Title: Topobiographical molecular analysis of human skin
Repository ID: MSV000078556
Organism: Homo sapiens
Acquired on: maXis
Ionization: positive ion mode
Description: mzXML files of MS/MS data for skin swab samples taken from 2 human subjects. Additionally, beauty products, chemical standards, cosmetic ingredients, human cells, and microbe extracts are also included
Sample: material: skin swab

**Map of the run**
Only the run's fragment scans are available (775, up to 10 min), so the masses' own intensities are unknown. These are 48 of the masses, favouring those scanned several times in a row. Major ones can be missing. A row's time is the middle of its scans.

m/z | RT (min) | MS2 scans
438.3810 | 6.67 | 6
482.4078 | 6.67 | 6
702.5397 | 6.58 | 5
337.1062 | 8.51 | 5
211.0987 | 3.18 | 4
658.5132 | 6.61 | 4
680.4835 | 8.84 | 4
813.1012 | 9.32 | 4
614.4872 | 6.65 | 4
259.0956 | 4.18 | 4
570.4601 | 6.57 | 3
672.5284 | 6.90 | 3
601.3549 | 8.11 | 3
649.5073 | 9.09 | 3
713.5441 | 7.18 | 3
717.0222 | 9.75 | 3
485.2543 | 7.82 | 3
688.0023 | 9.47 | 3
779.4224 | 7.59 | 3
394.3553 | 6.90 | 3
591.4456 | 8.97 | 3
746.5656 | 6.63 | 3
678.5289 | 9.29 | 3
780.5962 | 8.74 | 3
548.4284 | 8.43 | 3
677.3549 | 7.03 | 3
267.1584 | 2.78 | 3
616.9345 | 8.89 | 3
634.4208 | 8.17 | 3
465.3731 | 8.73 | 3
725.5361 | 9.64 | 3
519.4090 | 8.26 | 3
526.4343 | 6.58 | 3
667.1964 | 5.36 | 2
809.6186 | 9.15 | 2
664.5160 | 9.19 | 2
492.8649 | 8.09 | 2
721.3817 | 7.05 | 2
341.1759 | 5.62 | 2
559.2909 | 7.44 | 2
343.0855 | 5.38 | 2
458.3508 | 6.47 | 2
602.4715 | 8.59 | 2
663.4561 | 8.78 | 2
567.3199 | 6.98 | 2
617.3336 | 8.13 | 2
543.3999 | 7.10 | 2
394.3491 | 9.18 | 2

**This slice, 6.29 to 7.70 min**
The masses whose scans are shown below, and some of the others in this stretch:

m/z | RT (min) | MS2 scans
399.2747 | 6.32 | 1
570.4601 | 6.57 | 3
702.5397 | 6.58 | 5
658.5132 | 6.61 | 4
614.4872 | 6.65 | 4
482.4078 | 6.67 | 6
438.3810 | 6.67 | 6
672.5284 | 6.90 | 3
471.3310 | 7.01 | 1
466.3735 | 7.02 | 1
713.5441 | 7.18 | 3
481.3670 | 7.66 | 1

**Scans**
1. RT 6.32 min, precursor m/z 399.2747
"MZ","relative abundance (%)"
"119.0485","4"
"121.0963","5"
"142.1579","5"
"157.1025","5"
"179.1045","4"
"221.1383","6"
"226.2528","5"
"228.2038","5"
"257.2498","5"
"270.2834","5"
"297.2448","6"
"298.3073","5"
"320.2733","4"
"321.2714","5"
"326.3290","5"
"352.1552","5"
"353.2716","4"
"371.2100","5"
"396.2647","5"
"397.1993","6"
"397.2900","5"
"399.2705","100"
Best ion formula, uncertain: C20H40NaO6+. Another ion of the same compound would help confirm this.

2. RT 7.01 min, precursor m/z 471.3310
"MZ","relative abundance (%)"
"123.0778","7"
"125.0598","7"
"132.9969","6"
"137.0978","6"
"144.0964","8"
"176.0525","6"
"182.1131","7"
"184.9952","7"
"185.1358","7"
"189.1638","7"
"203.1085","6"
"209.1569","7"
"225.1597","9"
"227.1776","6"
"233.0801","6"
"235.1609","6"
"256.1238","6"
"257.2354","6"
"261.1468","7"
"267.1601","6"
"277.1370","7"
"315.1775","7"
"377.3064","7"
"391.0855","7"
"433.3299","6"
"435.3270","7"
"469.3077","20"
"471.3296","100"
Best ion formula, uncertain: C24H48NaO7+. Another ion of the same compound would help confirm this.

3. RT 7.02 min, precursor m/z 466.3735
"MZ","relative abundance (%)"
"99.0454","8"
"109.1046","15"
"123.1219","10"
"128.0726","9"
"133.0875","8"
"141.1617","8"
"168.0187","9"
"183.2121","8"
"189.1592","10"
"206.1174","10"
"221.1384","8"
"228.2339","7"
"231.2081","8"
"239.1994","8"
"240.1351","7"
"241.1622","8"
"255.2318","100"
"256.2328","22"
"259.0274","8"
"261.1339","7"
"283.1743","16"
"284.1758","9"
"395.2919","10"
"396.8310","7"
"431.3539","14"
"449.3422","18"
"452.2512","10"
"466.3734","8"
Tentatively CCCCCCCCCCCCCC(=O)OCCOCCOCCOCCOCCO or a related isomer (C24H48O7, [M+NH4]+). A better scan would help confirm this. (p = 0.56).
Peak formulas, by exact mass:
466.3734: C24H52NO7+ precursor
449.3422: C24H49O7+
283.1743: C12H27O7+
255.2318: C16H31O2+
239.1994: C15H27O2+
231.2081: C17H27+
206.1174: C12H16NO2+
141.1617: C10H21+
99.0454: C5H7O2+

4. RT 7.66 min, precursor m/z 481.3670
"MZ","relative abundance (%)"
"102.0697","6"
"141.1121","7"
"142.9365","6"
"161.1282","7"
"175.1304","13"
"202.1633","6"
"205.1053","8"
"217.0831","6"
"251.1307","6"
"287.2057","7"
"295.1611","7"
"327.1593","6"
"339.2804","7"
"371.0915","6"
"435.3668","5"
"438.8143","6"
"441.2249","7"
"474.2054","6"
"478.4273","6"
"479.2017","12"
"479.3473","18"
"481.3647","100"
Best ion formula, uncertain: C32H49O3+. Another ion of the same compound would help confirm this.

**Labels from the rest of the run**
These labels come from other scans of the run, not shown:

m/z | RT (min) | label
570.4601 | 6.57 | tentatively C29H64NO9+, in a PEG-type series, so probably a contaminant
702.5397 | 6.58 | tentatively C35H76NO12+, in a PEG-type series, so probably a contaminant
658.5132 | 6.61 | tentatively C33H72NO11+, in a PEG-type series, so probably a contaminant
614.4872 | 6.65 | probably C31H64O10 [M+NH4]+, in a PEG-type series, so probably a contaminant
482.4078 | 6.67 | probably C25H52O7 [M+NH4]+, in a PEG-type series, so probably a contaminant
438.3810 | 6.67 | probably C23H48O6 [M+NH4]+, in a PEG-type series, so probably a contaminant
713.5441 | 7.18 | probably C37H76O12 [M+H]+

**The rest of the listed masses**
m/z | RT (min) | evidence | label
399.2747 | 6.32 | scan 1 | tentatively C20H40NaO6+
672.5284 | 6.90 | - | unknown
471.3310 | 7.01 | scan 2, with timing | probably [M+Na]+ of the molecule that gives 466.3735 (tentatively CCCCCCCCCCCCCC(=O)OCCOCCOCCOCCOCCO or an isomer), usually a lab contaminant
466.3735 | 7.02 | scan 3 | tentatively CCCCCCCCCCCCCC(=O)OCCOCCOCCOCCOCCO or an isomer, C24H48O7 [M+NH4]+, usually a lab contaminant
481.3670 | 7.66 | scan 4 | tentatively C32H49O3+

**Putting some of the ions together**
- At 7.02 min, 2 masses probably come from one molecule, tentatively CCCCCCCCCCCCCC(=O)OCCOCCOCCOCCOCCO or an isomer (C24H48O7), usually a lab contaminant: 466.3735 [M+NH4]+ and 471.3310 [M+Na]+.